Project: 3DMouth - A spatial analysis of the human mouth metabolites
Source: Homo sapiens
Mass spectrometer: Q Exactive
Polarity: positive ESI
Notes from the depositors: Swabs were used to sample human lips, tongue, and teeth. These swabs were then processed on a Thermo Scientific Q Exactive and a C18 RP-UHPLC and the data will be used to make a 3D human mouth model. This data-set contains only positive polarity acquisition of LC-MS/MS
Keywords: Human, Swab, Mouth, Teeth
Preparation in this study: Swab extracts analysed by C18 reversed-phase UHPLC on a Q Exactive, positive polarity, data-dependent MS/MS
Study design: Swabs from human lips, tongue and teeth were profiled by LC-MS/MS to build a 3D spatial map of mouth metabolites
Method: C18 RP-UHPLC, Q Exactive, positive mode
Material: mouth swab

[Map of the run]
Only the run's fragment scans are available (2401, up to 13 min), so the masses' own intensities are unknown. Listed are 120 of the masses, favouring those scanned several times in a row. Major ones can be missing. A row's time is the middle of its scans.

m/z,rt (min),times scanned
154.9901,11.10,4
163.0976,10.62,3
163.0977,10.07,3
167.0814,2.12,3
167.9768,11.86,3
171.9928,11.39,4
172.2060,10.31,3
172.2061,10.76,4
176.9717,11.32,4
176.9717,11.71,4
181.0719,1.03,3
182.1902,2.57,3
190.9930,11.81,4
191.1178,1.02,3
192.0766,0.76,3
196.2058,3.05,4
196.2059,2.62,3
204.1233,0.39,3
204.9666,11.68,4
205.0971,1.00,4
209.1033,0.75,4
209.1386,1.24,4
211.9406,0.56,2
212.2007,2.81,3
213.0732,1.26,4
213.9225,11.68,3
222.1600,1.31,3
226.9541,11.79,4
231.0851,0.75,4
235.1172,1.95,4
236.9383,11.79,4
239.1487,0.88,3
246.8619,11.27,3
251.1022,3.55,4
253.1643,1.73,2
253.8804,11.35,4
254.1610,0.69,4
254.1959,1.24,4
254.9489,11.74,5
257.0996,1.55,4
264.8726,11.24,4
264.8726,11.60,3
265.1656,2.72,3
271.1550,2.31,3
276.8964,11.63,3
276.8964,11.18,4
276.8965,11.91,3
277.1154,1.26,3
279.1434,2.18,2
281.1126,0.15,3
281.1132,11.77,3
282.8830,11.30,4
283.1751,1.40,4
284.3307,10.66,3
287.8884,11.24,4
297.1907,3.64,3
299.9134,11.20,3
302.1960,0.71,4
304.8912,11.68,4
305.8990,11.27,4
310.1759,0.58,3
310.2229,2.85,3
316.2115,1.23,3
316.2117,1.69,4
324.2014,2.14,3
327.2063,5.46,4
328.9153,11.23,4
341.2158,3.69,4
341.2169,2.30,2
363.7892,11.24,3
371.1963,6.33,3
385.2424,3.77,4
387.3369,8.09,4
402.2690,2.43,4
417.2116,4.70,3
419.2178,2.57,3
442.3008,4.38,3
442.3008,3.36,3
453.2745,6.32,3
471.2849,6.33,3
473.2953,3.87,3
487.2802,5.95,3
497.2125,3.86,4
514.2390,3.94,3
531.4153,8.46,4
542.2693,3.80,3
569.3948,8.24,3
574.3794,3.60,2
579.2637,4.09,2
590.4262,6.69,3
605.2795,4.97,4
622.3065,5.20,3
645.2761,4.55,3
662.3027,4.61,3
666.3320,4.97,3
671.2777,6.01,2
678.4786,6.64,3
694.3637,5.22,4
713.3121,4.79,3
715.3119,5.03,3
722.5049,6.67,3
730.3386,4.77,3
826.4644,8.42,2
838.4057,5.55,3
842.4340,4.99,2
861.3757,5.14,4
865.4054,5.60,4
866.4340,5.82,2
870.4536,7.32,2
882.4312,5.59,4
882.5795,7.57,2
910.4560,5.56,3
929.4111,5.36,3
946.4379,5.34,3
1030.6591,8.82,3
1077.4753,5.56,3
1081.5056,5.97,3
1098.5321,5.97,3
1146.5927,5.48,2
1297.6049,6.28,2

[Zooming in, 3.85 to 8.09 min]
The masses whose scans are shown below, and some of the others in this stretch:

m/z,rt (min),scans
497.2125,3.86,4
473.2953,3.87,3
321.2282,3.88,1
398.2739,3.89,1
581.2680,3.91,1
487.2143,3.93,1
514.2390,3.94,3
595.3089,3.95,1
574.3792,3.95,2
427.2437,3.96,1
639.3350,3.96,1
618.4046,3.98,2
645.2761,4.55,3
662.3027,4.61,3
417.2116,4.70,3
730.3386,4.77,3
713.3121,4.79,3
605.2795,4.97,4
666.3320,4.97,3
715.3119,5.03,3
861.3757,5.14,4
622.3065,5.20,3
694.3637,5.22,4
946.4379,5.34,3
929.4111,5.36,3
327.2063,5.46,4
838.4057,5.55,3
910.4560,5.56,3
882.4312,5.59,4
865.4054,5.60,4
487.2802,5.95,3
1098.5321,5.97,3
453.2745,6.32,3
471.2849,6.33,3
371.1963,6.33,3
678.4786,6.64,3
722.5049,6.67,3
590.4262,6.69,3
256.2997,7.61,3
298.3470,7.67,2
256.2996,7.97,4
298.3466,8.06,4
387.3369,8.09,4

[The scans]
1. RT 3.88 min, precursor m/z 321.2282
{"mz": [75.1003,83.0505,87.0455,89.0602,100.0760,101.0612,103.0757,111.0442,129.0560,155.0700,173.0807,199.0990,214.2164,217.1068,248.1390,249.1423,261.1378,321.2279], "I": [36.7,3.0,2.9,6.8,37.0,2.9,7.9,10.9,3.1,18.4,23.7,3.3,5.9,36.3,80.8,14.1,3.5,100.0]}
Assigned ions: 248.1390 C13H18N3O2+, 111.0442 C6H7O2+, 100.0760 C5H10NO+. Tentatively CCN(CC)C(=O)Nc1ccc(C)c(NC(=O)N(CC)CC)c1 or a related isomer (C17H28N4O2, [M+H]+). (p = 0.51).
Structure candidates for C17H28N4O2 [M+H]+, most likely first:
- CCN(CC)C(=O)Nc1ccc(C)c(NC(=O)N(CC)CC)c1: 0.31
- CCN(CC)C(=O)Nc1cccc(NC(=O)N(CC)CC)c1C: 0.04
- other: 0.65

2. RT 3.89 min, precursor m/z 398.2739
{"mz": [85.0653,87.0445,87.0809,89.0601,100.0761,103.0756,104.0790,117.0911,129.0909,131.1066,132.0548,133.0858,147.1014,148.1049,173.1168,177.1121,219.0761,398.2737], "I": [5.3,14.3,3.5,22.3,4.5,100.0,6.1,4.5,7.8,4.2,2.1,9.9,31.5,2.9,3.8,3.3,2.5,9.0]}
Peaks explained: 147.1014 C7H15O3+, 129.0909 C7H13O2+, 103.0756 C5H11O2+, 89.0601 C4H9O2+, 87.0445 C4H7O2+, 85.0653 C5H9O+. [M+NH4]+ of C18H36O8; best candidate, uncertain: C=CCOCCOCCOCCOCCOCCOCCOCCOC. (p = 0.68).
Structure candidates for C18H36O8 [M+NH4]+, most likely first:
- C=CCOCCOCCOCCOCCOCCOCCOCCOC: 0.68
- other: 0.32

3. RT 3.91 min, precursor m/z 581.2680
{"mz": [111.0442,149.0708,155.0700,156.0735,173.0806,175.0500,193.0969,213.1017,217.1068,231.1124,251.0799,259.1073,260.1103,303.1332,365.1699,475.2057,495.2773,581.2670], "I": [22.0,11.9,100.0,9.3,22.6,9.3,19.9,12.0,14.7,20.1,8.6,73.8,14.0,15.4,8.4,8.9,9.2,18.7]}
Formula candidates: C35H37N2O6+ 0.09.

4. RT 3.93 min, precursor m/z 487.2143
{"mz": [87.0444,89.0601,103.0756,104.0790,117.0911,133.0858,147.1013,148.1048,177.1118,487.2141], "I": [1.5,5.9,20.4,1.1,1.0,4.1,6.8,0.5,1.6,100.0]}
Ion C21H36NaO11+, likely [M+Na]+ of C21H36O11; structure open. Another ion of the same compound would help confirm this. (p = 0.89)

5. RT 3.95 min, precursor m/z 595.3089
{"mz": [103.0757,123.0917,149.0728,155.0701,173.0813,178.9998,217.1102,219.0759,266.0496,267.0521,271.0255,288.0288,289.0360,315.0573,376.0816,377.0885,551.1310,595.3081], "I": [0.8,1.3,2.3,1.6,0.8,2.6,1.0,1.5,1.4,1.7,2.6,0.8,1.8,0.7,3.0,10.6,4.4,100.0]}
Composition C26H52KO12+; not identified further. Another ion of the same compound would help confirm this.

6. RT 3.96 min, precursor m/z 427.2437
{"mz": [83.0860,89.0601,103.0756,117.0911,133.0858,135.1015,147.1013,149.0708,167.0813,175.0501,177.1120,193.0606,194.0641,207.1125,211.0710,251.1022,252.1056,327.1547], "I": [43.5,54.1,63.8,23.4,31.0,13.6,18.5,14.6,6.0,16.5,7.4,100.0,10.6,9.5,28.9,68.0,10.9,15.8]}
Assigned product ions: 251.1022 C12H15N2O4+, 193.0606 C9H9N2O3+. Tentative composition C21H35N2O7+. (p = 0.81)

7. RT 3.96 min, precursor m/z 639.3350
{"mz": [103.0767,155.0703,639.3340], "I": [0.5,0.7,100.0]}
Ion C28H56KO13+, likely [M+K]+ of C28H56O13; structure open. Another ion of the same compound would help confirm this. (p = 0.87)

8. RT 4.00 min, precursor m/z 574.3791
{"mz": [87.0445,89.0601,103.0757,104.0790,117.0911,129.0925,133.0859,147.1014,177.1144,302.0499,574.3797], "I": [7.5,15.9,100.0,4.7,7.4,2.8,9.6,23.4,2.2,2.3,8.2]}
Fragment formulas: 147.1014 C7H15O3+, 103.0757 C5H11O2+, 89.0601 C4H9O2+, 87.0445 C4H7O2+. [M+NH4]+ of C26H52O12; best candidate, uncertain: C=CCOCCOCCOCCOCCOCCOCCOCCOCCOCCOCCOCCOC. (p = 0.50).
Structure candidates for C26H52O12 [M+NH4]+, most likely first:
- C=CCOCCOCCOCCOCCOCCOCCOCCOCCOCCOCCOCCOC: 0.50
- COCCOCCOCCOCCOCCOCCOCCOCCOCCOCCOC1CCCCO1: 0.06
- COCCOCCOCCOCCOCCOCCOCCOCCOCCOCCC(=O)OC(C)(C)C: 0.05
- other: 0.39

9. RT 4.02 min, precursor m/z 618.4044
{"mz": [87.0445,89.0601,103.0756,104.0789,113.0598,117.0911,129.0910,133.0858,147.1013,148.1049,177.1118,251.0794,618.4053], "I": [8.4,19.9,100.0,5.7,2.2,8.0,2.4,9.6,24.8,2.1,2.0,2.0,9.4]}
Elutes with scan 7, and together they fit one molecule, C28H56O13, as [M+K]+ there and [M+NH4]+ here. [M+NH4]+ of C28H56O13; best candidate, uncertain: C=CCOCCOCCOCCOCCOCCOCCOCCOCCOCCOCCOCCOCCOC. (p = 0.57).
Structure candidates for C28H56O13 [M+NH4]+, most likely first:
- C=CCOCCOCCOCCOCCOCCOCCOCCOCCOCCOCCOCCOCCOC: 0.57
- COCCOCCOCCOCCOCCOCCOCCOCCOCCOCCOCCOC1CCCCO1: 0.05
- C=COCCCOCCOCCOCCOCCOCCOCCOCCOCCOCCOCCOCCOC: 0.03
- other: 0.35

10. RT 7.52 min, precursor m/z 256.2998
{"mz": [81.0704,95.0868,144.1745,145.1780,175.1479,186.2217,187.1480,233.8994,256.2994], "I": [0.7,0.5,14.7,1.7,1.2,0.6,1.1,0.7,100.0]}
Composition C17H38N+; not identified further. (p = 1.00)

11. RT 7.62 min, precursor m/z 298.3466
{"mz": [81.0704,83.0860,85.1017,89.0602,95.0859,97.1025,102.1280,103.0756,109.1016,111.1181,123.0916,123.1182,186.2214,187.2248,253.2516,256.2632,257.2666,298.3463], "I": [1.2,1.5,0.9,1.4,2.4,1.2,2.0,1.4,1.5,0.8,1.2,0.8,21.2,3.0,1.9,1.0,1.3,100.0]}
Composition C20H44N+; not identified further. (p = 0.97)

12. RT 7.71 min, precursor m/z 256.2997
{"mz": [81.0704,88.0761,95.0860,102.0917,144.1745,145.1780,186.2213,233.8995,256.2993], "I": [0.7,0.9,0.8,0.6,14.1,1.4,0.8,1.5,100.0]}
Fragments: 186.2213 C12H28N+, 144.1745 C9H22N+. Composition C17H38N+; not identified further. (p = 1.00)

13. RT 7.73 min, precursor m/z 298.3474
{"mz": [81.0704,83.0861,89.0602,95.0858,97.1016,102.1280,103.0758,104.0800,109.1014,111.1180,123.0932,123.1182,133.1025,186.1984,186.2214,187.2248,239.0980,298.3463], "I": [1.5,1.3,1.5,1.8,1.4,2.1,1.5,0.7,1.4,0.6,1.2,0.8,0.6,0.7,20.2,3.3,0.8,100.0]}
Fragment formulas: 186.2214 C12H28N+, 102.1280 C6H16N+, 97.1016 C7H13+, 83.0861 C6H11+. Composition C20H44N+; not identified further. (p = 0.97)

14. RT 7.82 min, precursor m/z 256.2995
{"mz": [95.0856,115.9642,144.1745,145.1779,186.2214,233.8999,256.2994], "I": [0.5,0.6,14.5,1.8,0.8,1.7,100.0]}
Fragment formulas: 186.2214 C12H28N+, 144.1745 C9H22N+. Composition C17H38N+; not identified further. (p = 1.00) Class: Organonitrogen compounds.

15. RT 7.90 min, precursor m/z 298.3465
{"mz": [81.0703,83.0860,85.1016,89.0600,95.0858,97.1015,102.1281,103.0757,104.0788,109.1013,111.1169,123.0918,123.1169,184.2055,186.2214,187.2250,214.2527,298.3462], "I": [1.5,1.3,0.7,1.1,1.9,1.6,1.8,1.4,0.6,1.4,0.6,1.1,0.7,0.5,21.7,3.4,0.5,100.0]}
Composition C20H44N+; not identified further. (p = 0.97) Class: Organonitrogen compounds.

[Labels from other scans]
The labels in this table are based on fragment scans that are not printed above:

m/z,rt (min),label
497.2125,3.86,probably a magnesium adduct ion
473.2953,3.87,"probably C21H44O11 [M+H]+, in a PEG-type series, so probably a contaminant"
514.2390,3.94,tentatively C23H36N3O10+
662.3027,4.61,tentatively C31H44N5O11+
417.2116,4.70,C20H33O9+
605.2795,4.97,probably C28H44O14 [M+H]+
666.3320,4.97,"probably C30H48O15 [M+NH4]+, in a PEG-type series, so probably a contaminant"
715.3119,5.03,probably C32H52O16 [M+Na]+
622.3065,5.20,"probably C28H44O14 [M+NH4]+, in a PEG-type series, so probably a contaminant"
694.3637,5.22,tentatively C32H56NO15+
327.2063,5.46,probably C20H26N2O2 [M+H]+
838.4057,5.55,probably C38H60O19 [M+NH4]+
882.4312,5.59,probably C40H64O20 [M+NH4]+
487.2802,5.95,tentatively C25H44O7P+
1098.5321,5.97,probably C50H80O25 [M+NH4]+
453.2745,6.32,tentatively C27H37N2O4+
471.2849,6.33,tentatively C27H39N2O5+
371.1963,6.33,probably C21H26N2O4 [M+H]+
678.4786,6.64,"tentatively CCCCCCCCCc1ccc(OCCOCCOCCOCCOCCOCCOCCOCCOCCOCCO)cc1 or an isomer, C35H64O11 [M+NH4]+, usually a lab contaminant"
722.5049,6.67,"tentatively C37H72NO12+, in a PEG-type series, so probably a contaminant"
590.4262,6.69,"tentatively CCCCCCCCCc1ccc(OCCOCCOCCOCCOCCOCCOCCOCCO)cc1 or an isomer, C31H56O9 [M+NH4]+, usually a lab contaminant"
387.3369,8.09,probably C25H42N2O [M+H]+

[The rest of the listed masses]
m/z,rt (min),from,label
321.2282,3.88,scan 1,"tentatively CCN(CC)C(=O)Nc1ccc(C)c(NC(=O)N(CC)CC)c1 or an isomer, C17H28N4O2 [M+H]+"
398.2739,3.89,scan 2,"tentatively C=CCOCCOCCOCCOCCOCCOCCOCCOC, C18H36O8 [M+NH4]+, usually a lab contaminant"
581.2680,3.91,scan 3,unassigned
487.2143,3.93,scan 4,probably C21H36O11 [M+Na]+
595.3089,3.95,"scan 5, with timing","probably [M+K]+ of the molecule that gives 574.3792 (tentatively C=CCOCCOCCOCCOCCOCCOCCOCCOCCOCCOCCOCCOC), usually a lab contaminant"
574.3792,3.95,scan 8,"tentatively C=CCOCCOCCOCCOCCOCCOCCOCCOCCOCCOCCOCCOC, C26H52O12 [M+NH4]+, usually a lab contaminant"
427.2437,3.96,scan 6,tentatively C21H35N2O7+
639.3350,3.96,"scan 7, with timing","probably [M+K]+ of the molecule that gives 618.4046 (tentatively C=CCOCCOCCOCCOCCOCCOCCOCCOCCOCCOCCOCCOCCOC), usually a lab contaminant"
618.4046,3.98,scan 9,"tentatively C=CCOCCOCCOCCOCCOCCOCCOCCOCCOCCOCCOCCOCCOC, C28H56O13 [M+NH4]+, usually a lab contaminant"
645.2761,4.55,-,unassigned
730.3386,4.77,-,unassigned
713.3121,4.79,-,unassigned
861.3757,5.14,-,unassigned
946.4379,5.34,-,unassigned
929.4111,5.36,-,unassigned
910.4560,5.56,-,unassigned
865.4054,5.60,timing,probably [M+H]+ of the molecule that gives 882.4312 (C40H64O20)
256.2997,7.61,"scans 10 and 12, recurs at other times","C17H38N+ (perhaps background, or a peak's tail)"
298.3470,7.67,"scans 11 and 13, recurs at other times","C20H44N+ (perhaps background, or a peak's tail)"
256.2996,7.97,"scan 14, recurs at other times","C17H38N+ (perhaps background, or a peak's tail)"
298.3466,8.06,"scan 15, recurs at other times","C20H44N+ (perhaps background, or a peak's tail)"

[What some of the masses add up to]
- At 3.95 min, 2 masses probably come from one molecule, tentatively C=CCOCCOCCOCCOCCOCCOCCOCCOCCOCCOCCOCCOC (C26H52O12), usually a lab contaminant: 574.3792 [M+NH4]+ and 595.3089 [M+K]+.
- At 3.98 min, 2 masses probably come from one molecule, tentatively C=CCOCCOCCOCCOCCOCCOCCOCCOCCOCCOCCOCCOCCOC (C28H56O13), usually a lab contaminant: 618.4046 [M+NH4]+ and 639.3350 [M+K]+.
- At 5.59 min, 2 masses probably come from one molecule, C40H64O20: 882.4312 [M+NH4]+ and 865.4054 [M+H]+.